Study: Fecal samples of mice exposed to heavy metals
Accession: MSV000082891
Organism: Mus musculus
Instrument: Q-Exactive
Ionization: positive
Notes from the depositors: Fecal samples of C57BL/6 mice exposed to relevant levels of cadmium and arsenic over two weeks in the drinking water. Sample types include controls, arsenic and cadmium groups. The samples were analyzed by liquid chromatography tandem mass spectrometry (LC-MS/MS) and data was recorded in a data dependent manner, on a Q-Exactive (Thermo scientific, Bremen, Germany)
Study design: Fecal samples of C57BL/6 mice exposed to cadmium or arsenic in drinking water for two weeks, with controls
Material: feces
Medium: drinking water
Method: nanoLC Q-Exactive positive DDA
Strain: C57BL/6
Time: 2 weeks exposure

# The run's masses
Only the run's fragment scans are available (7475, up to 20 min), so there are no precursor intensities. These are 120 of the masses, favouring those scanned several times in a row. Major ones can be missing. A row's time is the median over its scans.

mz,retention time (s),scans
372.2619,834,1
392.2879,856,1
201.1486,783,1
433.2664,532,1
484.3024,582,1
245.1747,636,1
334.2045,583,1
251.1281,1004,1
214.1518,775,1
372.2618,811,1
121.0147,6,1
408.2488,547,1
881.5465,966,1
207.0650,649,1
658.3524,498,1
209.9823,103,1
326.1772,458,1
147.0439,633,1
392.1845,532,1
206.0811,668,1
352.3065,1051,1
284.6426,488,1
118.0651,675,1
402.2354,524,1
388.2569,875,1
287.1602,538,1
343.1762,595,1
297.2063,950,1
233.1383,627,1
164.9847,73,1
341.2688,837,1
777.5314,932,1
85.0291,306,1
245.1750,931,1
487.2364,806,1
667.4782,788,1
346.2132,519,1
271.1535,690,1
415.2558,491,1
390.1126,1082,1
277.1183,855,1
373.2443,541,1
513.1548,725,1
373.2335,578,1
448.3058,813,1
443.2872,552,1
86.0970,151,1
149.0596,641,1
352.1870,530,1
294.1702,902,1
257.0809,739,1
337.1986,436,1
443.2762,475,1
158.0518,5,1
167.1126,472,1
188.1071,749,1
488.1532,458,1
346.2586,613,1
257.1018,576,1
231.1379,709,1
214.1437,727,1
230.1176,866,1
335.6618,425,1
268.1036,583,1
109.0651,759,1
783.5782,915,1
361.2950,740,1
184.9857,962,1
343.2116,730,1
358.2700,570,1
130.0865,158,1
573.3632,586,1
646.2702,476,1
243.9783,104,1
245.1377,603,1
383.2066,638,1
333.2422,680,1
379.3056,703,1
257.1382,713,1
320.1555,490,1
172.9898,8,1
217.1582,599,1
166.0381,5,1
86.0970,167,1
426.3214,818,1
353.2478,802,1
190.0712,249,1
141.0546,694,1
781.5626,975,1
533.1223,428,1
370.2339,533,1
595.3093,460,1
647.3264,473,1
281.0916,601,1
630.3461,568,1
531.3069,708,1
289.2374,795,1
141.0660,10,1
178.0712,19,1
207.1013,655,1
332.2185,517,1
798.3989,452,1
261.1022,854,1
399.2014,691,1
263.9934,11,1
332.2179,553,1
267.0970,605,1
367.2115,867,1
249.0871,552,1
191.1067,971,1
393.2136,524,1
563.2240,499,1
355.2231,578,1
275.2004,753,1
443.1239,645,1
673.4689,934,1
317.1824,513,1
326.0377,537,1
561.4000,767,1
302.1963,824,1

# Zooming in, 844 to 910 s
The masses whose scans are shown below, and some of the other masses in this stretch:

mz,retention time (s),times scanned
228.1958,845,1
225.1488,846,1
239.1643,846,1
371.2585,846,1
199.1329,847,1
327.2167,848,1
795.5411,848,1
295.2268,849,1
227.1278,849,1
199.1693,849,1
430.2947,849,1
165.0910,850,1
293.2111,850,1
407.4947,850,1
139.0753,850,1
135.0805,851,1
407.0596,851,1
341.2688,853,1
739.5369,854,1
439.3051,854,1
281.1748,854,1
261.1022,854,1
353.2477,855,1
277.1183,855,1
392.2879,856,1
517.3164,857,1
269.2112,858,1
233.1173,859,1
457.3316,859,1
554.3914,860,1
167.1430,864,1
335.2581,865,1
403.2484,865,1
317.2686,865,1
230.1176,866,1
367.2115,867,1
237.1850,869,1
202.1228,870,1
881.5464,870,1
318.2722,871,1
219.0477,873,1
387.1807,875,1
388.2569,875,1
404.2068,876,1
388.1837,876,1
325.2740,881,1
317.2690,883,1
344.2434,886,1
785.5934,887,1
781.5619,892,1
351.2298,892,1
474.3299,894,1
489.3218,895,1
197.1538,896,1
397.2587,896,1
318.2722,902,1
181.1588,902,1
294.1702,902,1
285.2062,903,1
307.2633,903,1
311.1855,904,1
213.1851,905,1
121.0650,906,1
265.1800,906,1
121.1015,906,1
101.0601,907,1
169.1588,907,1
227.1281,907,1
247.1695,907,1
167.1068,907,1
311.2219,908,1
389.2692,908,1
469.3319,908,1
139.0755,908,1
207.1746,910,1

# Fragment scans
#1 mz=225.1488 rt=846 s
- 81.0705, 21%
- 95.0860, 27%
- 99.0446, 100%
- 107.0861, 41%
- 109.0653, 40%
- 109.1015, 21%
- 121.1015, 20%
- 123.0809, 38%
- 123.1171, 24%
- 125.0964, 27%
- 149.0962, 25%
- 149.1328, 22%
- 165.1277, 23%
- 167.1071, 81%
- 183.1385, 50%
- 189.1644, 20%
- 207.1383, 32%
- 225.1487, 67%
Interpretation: Ion formula C13H21O3+; adduct and structure open.
Fragment ions:
  225.1487 = C13H21O3+ (precursor)
  207.1383 = C13H19O2+
  183.1385 = C11H19O2+
  167.1071 = C10H15O2+
  165.1277 = C11H17O+
  149.1328 = C11H17+
  149.0962 = C10H13O+
  125.0964 = C8H13O+
  123.1171 = C9H15+
  123.0809 = C8H11O+
  121.1015 = C9H13+
  109.1015 = C8H13+
  109.0653 = C7H9O+
  107.0861 = C8H11+
  99.0446 = C5H7O2+
  95.0860 = C7H11+
  81.0705 = C6H9+

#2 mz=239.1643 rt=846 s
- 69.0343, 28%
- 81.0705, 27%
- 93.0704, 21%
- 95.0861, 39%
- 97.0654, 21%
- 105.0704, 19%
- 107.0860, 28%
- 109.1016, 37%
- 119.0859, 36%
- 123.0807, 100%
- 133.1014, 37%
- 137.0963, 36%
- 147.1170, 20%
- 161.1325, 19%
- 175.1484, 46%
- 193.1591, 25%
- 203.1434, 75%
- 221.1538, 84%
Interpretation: Ion formula C14H23O3+; adduct and structure open.
Fragment ions:
  221.1538 = C14H21O2+
  203.1434 = C14H19O+
  193.1591 = C13H21O+
  175.1484 = C13H19+
  161.1325 = C12H17+
  147.1170 = C11H15+
  137.0963 = C9H13O+
  133.1014 = C10H13+
  123.0807 = C8H11O+
  119.0859 = C9H11+
  109.1016 = C8H13+
  107.0860 = C8H11+
  105.0704 = C8H9+
  97.0654 = C6H9O+
  95.0861 = C7H11+
  93.0704 = C7H9+
  81.0705 = C6H9+
  69.0343 = C4H5O+

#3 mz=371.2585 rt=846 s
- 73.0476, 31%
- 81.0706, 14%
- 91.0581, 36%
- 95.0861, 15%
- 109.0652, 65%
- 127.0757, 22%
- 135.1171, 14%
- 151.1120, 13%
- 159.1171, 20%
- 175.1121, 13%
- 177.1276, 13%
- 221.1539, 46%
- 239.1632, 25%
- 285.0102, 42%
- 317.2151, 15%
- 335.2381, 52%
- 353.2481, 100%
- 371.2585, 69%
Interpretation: Ion formula C24H35O3+; adduct and structure open. Likely class: Steroids and steroid derivatives.
Fragment ions:
  371.2585 = C24H35O3+ (precursor)
  353.2481 = C24H33O2+
  335.2381 = C24H31O+
  221.1539 = C14H21O2+
  177.1276 = C12H17O+
  175.1121 = C12H15O+
  159.1171 = C12H15+
  151.1120 = C10H15O+
  135.1171 = C10H15+
  127.0757 = C7H11O2+
  109.0652 = C7H9O+
  95.0861 = C7H11+
  81.0706 = C6H9+

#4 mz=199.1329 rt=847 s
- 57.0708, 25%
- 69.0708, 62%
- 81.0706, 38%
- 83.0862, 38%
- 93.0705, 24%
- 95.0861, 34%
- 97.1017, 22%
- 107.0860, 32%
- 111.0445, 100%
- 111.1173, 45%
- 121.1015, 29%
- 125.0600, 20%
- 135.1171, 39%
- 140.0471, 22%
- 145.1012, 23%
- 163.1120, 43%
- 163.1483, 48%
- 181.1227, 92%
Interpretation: Likely formula C11H18O3 ([M+H]+, ion C11H19O3+).
Fragment ions:
  181.1227 = C11H17O2+
  163.1120 = C11H15O+
  145.1012 = C11H13+
  135.1171 = C10H15+
  125.0600 = C7H9O2+
  121.1015 = C9H13+
  111.1173 = C8H15+
  111.0445 = C6H7O2+
  107.0860 = C8H11+
  97.1017 = C7H13+
  95.0861 = C7H11+
  93.0705 = C7H9+
  83.0862 = C6H11+
  81.0706 = C6H9+
  69.0708 = C5H9+
  57.0708 = C4H9+

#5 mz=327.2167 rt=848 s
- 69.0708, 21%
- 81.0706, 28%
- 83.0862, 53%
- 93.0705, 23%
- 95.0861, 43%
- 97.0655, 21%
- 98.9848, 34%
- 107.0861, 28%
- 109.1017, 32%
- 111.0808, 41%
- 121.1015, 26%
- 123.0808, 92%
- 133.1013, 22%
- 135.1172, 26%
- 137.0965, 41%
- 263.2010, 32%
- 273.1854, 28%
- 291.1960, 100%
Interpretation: Likely formula C18H30O5 ([M+H]+, ion C18H31O5+).
Fragment ions:
  291.1960 = C18H27O3+
  273.1854 = C18H25O2+
  263.2010 = C17H27O2+
  137.0965 = C9H13O+
  135.1172 = C10H15+
  133.1013 = C10H13+
  123.0808 = C8H11O+
  121.1015 = C9H13+
  111.0808 = C7H11O+
  109.1017 = C8H13+
  107.0861 = C8H11+
  97.0655 = C6H9O+
  95.0861 = C7H11+
  93.0705 = C7H9+
  83.0862 = C6H11+
  81.0706 = C6H9+
  69.0708 = C5H9+

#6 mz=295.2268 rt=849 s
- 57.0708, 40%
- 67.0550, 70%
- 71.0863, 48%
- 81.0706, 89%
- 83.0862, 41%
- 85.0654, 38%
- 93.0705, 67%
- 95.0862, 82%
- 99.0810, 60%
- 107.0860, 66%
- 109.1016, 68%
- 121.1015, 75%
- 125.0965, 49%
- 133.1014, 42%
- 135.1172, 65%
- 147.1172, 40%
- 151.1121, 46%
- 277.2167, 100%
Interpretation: Ion formula C18H31O3+; adduct and structure open.
Fragment ions:
  277.2167 = C18H29O2+
  151.1121 = C10H15O+
  147.1172 = C11H15+
  135.1172 = C10H15+
  133.1014 = C10H13+
  125.0965 = C8H13O+
  121.1015 = C9H13+
  109.1016 = C8H13+
  107.0860 = C8H11+
  99.0810 = C6H11O+
  95.0862 = C7H11+
  93.0705 = C7H9+
  85.0654 = C5H9O+
  83.0862 = C6H11+
  81.0706 = C6H9+
  71.0863 = C5H11+
  67.0550 = C5H7+
  57.0708 = C4H9+

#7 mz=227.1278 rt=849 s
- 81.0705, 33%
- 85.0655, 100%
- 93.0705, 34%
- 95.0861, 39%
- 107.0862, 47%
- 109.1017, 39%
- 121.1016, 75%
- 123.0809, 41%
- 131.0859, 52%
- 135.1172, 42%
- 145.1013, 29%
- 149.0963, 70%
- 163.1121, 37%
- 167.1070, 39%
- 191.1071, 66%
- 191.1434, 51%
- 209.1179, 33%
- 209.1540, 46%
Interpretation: Ion formula C12H19O4+; adduct and structure open.
Fragment ions:
  209.1179 = C12H17O3+
  191.1071 = C12H15O2+
  167.1070 = C10H15O2+
  163.1121 = C11H15O+
  149.0963 = C10H13O+
  145.1013 = C11H13+
  135.1172 = C10H15+
  131.0859 = C10H11+
  123.0809 = C8H11O+
  121.1016 = C9H13+
  109.1017 = C8H13+
  107.0862 = C8H11+
  95.0861 = C7H11+
  93.0705 = C7H9+
  85.0655 = C5H9O+
  81.0705 = C6H9+

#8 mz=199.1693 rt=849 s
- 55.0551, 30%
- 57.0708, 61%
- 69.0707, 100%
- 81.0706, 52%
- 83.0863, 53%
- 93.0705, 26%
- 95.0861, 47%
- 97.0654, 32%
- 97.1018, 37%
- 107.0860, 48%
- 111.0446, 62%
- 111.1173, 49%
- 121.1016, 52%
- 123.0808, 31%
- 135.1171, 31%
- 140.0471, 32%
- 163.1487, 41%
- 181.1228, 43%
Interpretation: Likely formula C12H22O2 ([M+H]+, ion C12H23O2+).
Ranked candidates for C12H22O2 [M+H]+:
  6% 5-Dodecanolide, CCCCCCCC1CCCC(=O)O1
  4% oct-7-enyl 2-methylpropanoate, C=CCCCCCCOC(=O)C(C)C
  90% something else
Fragment ions:
  163.1487 = C12H19+
  135.1171 = C10H15+
  121.1016 = C9H13+
  111.1173 = C8H15+
  107.0860 = C8H11+
  97.1018 = C7H13+
  97.0654 = C6H9O+
  95.0861 = C7H11+
  93.0705 = C7H9+
  83.0863 = C6H11+
  81.0706 = C6H9+
  69.0707 = C5H9+
  57.0708 = C4H9+
  55.0551 = C4H7+

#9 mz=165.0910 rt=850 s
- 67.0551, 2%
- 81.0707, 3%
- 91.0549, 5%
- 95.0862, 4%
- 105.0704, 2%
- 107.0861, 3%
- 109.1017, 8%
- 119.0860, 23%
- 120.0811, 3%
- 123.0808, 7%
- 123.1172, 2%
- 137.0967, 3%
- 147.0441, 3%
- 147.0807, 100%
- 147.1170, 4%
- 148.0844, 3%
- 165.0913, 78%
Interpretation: Ion formula C10H13O2+; adduct and structure open.
Fragment ions:
  165.0913 = C10H13O2+ (precursor)
  147.0807 = C10H11O+
  123.0808 = C8H11O+
  119.0860 = C9H11+
  109.1017 = C8H13+
  95.0862 = C7H11+
  91.0549 = C7H7+

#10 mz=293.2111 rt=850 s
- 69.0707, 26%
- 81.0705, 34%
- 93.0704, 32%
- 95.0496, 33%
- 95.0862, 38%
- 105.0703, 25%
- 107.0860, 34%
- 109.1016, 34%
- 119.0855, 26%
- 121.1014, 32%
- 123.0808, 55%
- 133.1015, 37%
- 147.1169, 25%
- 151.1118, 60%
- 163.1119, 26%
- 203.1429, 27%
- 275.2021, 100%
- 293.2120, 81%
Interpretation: Ion formula C18H29O3+; adduct and structure open.
Fragment ions:
  293.2120 = C18H29O3+ (precursor)
  275.2021 = C18H27O2+
  203.1429 = C14H19O+
  163.1119 = C11H15O+
  151.1118 = C10H15O+
  147.1169 = C11H15+
  133.1015 = C10H13+
  123.0808 = C8H11O+
  121.1014 = C9H13+
  119.0855 = C9H11+
  109.1016 = C8H13+
  107.0860 = C8H11+
  105.0703 = C8H9+
  95.0862 = C7H11+
  95.0496 = C6H7O+
  93.0704 = C7H9+
  81.0705 = C6H9+
  69.0707 = C5H9+

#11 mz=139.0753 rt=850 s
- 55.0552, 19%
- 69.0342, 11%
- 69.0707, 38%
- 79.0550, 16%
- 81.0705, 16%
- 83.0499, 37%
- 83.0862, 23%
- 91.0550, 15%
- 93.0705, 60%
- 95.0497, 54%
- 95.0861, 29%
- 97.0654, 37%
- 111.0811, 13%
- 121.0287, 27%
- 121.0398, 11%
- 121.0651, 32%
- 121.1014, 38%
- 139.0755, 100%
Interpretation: Ion formula C8H11O2+; adduct and structure open.
Fragment ions:
  139.0755 = C8H11O2+ (precursor)
  121.0651 = C8H9O+
  111.0811 = C7H11O+
  97.0654 = C6H9O+
  95.0861 = C7H11+
  95.0497 = C6H7O+
  93.0705 = C7H9+
  91.0550 = C7H7+
  83.0862 = C6H11+
  83.0499 = C5H7O+
  81.0705 = C6H9+
  79.0550 = C6H7+
  69.0707 = C5H9+
  69.0342 = C4H5O+
  55.0552 = C4H7+

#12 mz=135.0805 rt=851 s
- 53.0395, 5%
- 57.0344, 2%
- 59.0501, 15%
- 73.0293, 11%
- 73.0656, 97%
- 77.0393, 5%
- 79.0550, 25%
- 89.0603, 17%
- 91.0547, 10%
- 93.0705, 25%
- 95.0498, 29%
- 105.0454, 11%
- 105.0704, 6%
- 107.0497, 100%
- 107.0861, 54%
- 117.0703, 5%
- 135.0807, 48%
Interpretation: Ion formula C9H11O+; adduct and structure open.
Fragment ions:
  135.0807 = C9H11O+ (precursor)
  117.0703 = C9H9+
  107.0861 = C8H11+
  107.0497 = C7H7O+
  105.0704 = C8H9+
  95.0498 = C6H7O+
  93.0705 = C7H9+
  91.0547 = C7H7+
  79.0550 = C6H7+
  77.0393 = C6H5+
  59.0501 = C3H7O+
  53.0395 = C4H5+

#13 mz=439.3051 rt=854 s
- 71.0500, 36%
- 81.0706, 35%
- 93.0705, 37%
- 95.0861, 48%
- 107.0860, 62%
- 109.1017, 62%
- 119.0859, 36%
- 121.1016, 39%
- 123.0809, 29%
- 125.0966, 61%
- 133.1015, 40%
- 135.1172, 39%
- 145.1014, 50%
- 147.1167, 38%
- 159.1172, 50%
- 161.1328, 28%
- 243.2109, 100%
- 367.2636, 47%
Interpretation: Tentative composition C25H43O6+.
Ranked candidates for C25H42O6 [M+H]+:
  31% Herboxidiene, COC(C(C)O)C(C)C1OC1(C)CC(C)C=CC=C(C)C1OC(CC(=O)O)CCC1C
  69% something else
Fragment ions:
  367.2636 = C25H35O2+
  243.2109 = C18H27+
  161.1328 = C12H17+
  159.1172 = C12H15+
  147.1167 = C11H15+
  145.1014 = C11H13+
  135.1172 = C10H15+
  133.1015 = C10H13+
  125.0966 = C8H13O+
  123.0809 = C8H11O+
  121.1016 = C9H13+
  119.0859 = C9H11+
  109.1017 = C8H13+
  107.0860 = C8H11+
  95.0861 = C7H11+
  93.0705 = C7H9+
  81.0706 = C6H9+
  71.0500 = C4H7O+

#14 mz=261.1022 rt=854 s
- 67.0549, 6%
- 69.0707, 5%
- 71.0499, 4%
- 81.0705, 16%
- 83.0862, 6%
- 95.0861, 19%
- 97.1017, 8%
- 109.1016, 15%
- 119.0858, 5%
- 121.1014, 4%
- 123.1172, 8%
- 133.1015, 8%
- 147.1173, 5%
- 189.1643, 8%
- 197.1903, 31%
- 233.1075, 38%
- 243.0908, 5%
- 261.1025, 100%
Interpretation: Mass differences fit CO to 233.1075. Small ions: 123.1172 C9H15+, 121.1014 C9H13+, 119.0858 C9H11+, 109.1016 C8H13+, 97.1017 C7H13+, 95.0861 C7H11+, 83.0862 C6H11+, 81.0705 C6H9+, 71.0499 C4H7O+, 69.0707 C5H9+, 67.0549 C5H7+.

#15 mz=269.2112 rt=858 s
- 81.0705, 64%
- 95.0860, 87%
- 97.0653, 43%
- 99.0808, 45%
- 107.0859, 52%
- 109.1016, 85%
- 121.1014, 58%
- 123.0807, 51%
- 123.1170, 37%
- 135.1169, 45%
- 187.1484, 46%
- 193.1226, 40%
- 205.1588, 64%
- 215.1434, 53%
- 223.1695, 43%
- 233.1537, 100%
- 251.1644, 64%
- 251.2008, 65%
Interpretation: Tentative composition C16H29O3+.
Fragment ions:
  251.2008 = C16H27O2+
  223.1695 = C14H23O2+
  205.1588 = C14H21O+
  187.1484 = C14H19+
  135.1169 = C10H15+
  123.1170 = C9H15+
  123.0807 = C8H11O+
  121.1014 = C9H13+
  109.1016 = C8H13+
  107.0859 = C8H11+
  99.0808 = C6H11O+
  97.0653 = C6H9O+
  95.0860 = C7H11+
  81.0705 = C6H9+

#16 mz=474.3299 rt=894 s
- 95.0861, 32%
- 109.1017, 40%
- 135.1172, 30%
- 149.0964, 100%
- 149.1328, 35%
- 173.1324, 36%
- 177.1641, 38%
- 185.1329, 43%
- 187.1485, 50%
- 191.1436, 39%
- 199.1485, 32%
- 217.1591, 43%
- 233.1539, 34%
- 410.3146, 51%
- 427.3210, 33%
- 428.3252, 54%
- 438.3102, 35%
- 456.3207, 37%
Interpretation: Likely formula C29H44O5 ([M+H]+, ion C29H45O5+). The selected precursor is its M+1 isotope peak.

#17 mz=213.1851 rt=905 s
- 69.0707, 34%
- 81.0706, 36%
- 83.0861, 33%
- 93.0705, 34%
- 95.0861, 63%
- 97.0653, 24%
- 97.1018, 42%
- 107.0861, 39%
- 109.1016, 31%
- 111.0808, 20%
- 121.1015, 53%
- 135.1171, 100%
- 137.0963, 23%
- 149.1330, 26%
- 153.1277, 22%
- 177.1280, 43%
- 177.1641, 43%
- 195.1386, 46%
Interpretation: Likely formula C13H24O2 ([M+H]+, ion C13H25O2+).
Fragment ions:
  177.1641 = C13H21+
  153.1277 = C10H17O+
  149.1330 = C11H17+
  135.1171 = C10H15+
  111.0808 = C7H11O+
  109.1016 = C8H13+
  107.0861 = C8H11+
  97.1018 = C7H13+
  97.0653 = C6H9O+
  95.0861 = C7H11+
  93.0705 = C7H9+
  83.0861 = C6H11+
  81.0706 = C6H9+
  69.0707 = C5H9+

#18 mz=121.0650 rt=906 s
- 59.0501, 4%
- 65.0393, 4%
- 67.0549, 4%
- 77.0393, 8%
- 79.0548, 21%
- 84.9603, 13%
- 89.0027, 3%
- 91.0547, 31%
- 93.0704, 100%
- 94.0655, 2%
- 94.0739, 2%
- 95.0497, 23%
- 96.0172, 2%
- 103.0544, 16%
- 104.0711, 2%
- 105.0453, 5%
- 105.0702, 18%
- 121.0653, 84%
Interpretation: Ion formula C8H9O+; adduct and structure open.
Fragment ions:
  121.0653 = C8H9O+ (precursor)
  103.0544 = C8H7+
  95.0497 = C6H7O+
  93.0704 = C7H9+
  91.0547 = C7H7+
  79.0548 = C6H7+
  77.0393 = C6H5+

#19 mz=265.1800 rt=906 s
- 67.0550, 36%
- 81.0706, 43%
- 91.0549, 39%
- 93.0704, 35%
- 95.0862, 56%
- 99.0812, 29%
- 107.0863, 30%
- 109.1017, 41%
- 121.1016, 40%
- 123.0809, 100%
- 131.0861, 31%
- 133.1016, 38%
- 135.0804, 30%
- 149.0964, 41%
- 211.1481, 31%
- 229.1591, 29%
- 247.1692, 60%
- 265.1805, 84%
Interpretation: Ion formula C16H25O3+; adduct and structure open.
Fragment ions:
  265.1805 = C16H25O3+ (precursor)
  247.1692 = C16H23O2+
  229.1591 = C16H21O+
  211.1481 = C16H19+
  149.0964 = C10H13O+
  135.0804 = C9H11O+
  133.1016 = C10H13+
  131.0861 = C10H11+
  123.0809 = C8H11O+
  121.1016 = C9H13+
  109.1017 = C8H13+
  107.0863 = C8H11+
  99.0812 = C6H11O+
  95.0862 = C7H11+
  93.0704 = C7H9+
  91.0549 = C7H7+
  81.0706 = C6H9+
  67.0550 = C5H7+

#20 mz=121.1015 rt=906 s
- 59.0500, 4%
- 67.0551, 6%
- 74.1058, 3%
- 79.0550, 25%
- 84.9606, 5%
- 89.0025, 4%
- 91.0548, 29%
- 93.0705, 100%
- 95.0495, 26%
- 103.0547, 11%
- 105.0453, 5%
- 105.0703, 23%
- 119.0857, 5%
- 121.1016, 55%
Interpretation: Ion formula C9H13+; adduct and structure open.
Ranked candidates for C9H14O [M+H-H2O]+:
  13% 2-methylocta-3,5,7-trien-2-ol, C=CC=CC=CC(C)(C)O
  9% nona-3,5,7-trien-2-ol, CC=CC=CC=CC(C)O
  4% 2,6-dimethylhept-5-en-3-yn-2-ol, CC(C)=CC#CC(C)(C)O
  74% something else
Fragment ions:
  121.1016 = C9H13+ (precursor)
  105.0703 = C8H9+
  93.0705 = C7H9+
  91.0548 = C7H7+
  79.0550 = C6H7+
  67.0551 = C5H7+

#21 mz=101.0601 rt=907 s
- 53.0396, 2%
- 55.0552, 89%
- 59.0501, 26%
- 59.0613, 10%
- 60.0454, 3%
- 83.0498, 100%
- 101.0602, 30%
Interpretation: Ion formula C5H9O2+; adduct and structure open.
Fragment ions:
  101.0602 = C5H9O2+ (precursor)
  83.0498 = C5H7O+
  59.0501 = C3H7O+
  55.0552 = C4H7+

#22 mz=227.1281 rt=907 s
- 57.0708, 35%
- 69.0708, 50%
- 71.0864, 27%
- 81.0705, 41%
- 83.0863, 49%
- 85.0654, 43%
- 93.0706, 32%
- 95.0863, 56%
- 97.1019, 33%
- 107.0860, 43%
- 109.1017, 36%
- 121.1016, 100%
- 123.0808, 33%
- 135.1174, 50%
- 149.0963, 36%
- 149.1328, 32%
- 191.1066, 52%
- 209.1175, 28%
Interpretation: Likely formula C12H18O4 ([M+H]+, ion C12H19O4+).
Fragment ions:
  209.1175 = C12H17O3+
  191.1066 = C12H15O2+
  149.1328 = C11H17+
  149.0963 = C10H13O+
  135.1174 = C10H15+
  123.0808 = C8H11O+
  121.1016 = C9H13+
  109.1017 = C8H13+
  107.0860 = C8H11+
  97.1019 = C7H13+
  95.0863 = C7H11+
  93.0706 = C7H9+
  85.0654 = C5H9O+
  83.0863 = C6H11+
  81.0705 = C6H9+
  71.0864 = C5H11+
  69.0708 = C5H9+
  57.0708 = C4H9+

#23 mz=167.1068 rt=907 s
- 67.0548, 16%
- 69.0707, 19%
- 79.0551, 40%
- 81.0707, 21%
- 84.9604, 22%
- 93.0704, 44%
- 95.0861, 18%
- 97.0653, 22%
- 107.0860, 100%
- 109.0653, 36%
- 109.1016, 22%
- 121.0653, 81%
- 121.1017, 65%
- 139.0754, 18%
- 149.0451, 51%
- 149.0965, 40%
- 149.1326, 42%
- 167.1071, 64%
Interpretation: Ion formula C10H15O2+; adduct and structure open.
Fragment ions:
  167.1071 = C10H15O2+ (precursor)
  149.0965 = C10H13O+
  139.0754 = C8H11O2+
  121.1017 = C9H13+
  121.0653 = C8H9O+
  109.1016 = C8H13+
  109.0653 = C7H9O+
  107.0860 = C8H11+
  97.0653 = C6H9O+
  95.0861 = C7H11+
  93.0704 = C7H9+
  81.0707 = C6H9+
  79.0551 = C6H7+
  69.0707 = C5H9+
  67.0548 = C5H7+

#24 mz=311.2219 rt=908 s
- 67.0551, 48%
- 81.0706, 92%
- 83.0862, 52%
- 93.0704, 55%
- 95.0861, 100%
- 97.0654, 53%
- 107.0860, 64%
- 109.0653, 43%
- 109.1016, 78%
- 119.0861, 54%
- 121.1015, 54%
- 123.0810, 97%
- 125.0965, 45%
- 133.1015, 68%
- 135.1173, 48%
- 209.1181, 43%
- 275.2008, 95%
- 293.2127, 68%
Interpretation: Ion formula C18H31O4+; adduct and structure open.
Fragment ions:
  293.2127 = C18H29O3+
  275.2008 = C18H27O2+
  209.1181 = C12H17O3+
  135.1173 = C10H15+
  133.1015 = C10H13+
  125.0965 = C8H13O+
  123.0810 = C8H11O+
  121.1015 = C9H13+
  119.0861 = C9H11+
  109.1016 = C8H13+
  109.0653 = C7H9O+
  107.0860 = C8H11+
  97.0654 = C6H9O+
  95.0861 = C7H11+
  93.0704 = C7H9+
  83.0862 = C6H11+
  81.0706 = C6H9+
  67.0551 = C5H7+

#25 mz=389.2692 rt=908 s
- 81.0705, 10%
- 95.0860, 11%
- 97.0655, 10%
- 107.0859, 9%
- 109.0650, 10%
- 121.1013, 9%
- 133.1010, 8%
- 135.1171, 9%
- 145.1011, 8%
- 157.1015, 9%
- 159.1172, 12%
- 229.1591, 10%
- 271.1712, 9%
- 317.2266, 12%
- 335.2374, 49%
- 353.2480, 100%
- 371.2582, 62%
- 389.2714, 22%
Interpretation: Ion formula C24H37O4+; adduct and structure open.
Fragment ions:
  389.2714 = C24H37O4+ (precursor)
  371.2582 = C24H35O3+
  353.2480 = C24H33O2+
  335.2374 = C24H31O+
  317.2266 = C24H29+
  271.1712 = C18H23O2+
  229.1591 = C16H21O+
  159.1172 = C12H15+
  157.1015 = C12H13+
  145.1011 = C11H13+
  135.1171 = C10H15+
  133.1010 = C10H13+
  121.1013 = C9H13+
  109.0650 = C7H9O+
  107.0859 = C8H11+
  97.0655 = C6H9O+
  95.0860 = C7H11+
  81.0705 = C6H9+

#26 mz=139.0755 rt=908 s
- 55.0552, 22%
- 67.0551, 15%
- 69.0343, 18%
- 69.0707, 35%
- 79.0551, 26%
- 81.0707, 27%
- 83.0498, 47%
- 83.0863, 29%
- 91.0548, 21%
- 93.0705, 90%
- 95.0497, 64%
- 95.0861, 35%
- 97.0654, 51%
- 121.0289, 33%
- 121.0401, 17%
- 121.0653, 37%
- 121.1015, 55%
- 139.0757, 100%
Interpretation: Likely formula C8H10O2 ([M+H]+, ion C8H11O2+).
Fragment ions:
  139.0757 = C8H11O2+ (precursor)
  121.0653 = C8H9O+
  97.0654 = C6H9O+
  95.0861 = C7H11+
  95.0497 = C6H7O+
  93.0705 = C7H9+
  91.0548 = C7H7+
  83.0863 = C6H11+
  83.0498 = C5H7O+
  81.0707 = C6H9+
  79.0551 = C6H7+
  69.0707 = C5H9+
  69.0343 = C4H5O+
  67.0551 = C5H7+
  55.0552 = C4H7+

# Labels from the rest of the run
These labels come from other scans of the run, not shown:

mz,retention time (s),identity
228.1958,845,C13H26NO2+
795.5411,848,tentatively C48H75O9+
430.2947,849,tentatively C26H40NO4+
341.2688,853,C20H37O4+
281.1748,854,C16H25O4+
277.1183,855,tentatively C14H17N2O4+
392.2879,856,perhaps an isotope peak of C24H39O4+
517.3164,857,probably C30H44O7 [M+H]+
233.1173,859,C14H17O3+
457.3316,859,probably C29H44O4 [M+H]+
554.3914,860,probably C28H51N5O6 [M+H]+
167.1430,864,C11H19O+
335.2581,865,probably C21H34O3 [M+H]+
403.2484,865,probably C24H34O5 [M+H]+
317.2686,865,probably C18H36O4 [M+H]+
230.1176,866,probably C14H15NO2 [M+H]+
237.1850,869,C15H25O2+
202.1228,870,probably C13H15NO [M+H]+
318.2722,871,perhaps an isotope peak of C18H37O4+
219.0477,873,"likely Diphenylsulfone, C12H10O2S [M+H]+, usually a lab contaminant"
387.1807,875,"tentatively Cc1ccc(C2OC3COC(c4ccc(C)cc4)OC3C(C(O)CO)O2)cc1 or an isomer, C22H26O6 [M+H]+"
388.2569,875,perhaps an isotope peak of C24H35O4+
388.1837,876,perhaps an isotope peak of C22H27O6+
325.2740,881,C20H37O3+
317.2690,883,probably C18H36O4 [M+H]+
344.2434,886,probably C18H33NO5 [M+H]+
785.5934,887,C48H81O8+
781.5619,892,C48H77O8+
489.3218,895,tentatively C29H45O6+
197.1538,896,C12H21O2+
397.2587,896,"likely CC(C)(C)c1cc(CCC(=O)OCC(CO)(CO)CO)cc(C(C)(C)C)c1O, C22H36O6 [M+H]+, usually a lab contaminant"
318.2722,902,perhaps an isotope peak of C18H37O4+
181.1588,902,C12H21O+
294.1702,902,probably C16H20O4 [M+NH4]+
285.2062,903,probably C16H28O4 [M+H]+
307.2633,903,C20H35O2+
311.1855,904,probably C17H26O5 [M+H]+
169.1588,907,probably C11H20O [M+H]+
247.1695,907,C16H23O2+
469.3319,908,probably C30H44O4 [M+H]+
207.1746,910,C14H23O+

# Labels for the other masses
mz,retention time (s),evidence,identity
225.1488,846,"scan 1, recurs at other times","C13H21O3+ (perhaps background, or a peak's tail)"
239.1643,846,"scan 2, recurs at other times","C14H23O3+ (perhaps background, or a peak's tail)"
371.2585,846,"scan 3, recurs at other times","C24H35O3+ (perhaps background, or a peak's tail)"
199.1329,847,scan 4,probably C11H18O3 [M+H]+
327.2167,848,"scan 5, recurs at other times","probably C18H30O5 [M+H]+ (perhaps background, or a peak's tail)"
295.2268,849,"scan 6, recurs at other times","C18H31O3+ (perhaps background, or a peak's tail)"
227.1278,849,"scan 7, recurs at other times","C12H19O4+ (perhaps background, or a peak's tail)"
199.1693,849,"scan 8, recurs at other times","probably C12H22O2 [M+H]+ (perhaps background, or a peak's tail)"
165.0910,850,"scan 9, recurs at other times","C10H13O2+ (perhaps background, or a peak's tail)"
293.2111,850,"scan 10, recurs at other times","C18H29O3+ (perhaps background, or a peak's tail)"
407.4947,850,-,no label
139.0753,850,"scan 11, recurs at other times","C8H11O2+ (perhaps background, or a peak's tail)"
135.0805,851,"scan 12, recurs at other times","C9H11O+ (perhaps background, or a peak's tail)"
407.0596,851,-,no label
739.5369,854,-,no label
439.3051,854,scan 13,tentatively C25H43O6+
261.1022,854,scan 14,no label
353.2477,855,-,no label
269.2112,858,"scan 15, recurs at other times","tentatively C16H29O3+ (perhaps background, or a peak's tail)"
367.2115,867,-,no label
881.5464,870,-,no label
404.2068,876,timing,probably [M+NH4]+ of the molecule that gives 387.1807 (C22H26O6)
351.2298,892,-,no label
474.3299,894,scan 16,perhaps an isotope peak of C29H45O5+
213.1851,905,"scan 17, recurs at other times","probably C13H24O2 [M+H]+ (perhaps background, or a peak's tail)"
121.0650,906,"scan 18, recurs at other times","C8H9O+ (perhaps background, or a peak's tail)"
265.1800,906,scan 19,C16H25O3+
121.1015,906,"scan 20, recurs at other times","C9H13+ (perhaps background, or a peak's tail)"
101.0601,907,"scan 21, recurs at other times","C5H9O2+ (perhaps background, or a peak's tail)"
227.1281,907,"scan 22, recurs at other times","probably C12H18O4 [M+H]+ (perhaps background, or a peak's tail)"
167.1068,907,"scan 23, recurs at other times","C10H15O2+ (perhaps background, or a peak's tail)"
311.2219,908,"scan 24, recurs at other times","C18H31O4+ (perhaps background, or a peak's tail)"
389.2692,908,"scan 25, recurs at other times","C24H37O4+ (perhaps background, or a peak's tail)"
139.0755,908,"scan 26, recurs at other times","probably C8H10O2 [M+H]+ (perhaps background, or a peak's tail)"

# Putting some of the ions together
- At 875 s, 2 masses probably come from one molecule, tentatively Cc1ccc(C2OC3COC(c4ccc(C)cc4)OC3C(C(O)CO)O2)cc1 or an isomer (C22H26O6): 387.1807 [M+H]+ and 404.2068 [M+NH4]+.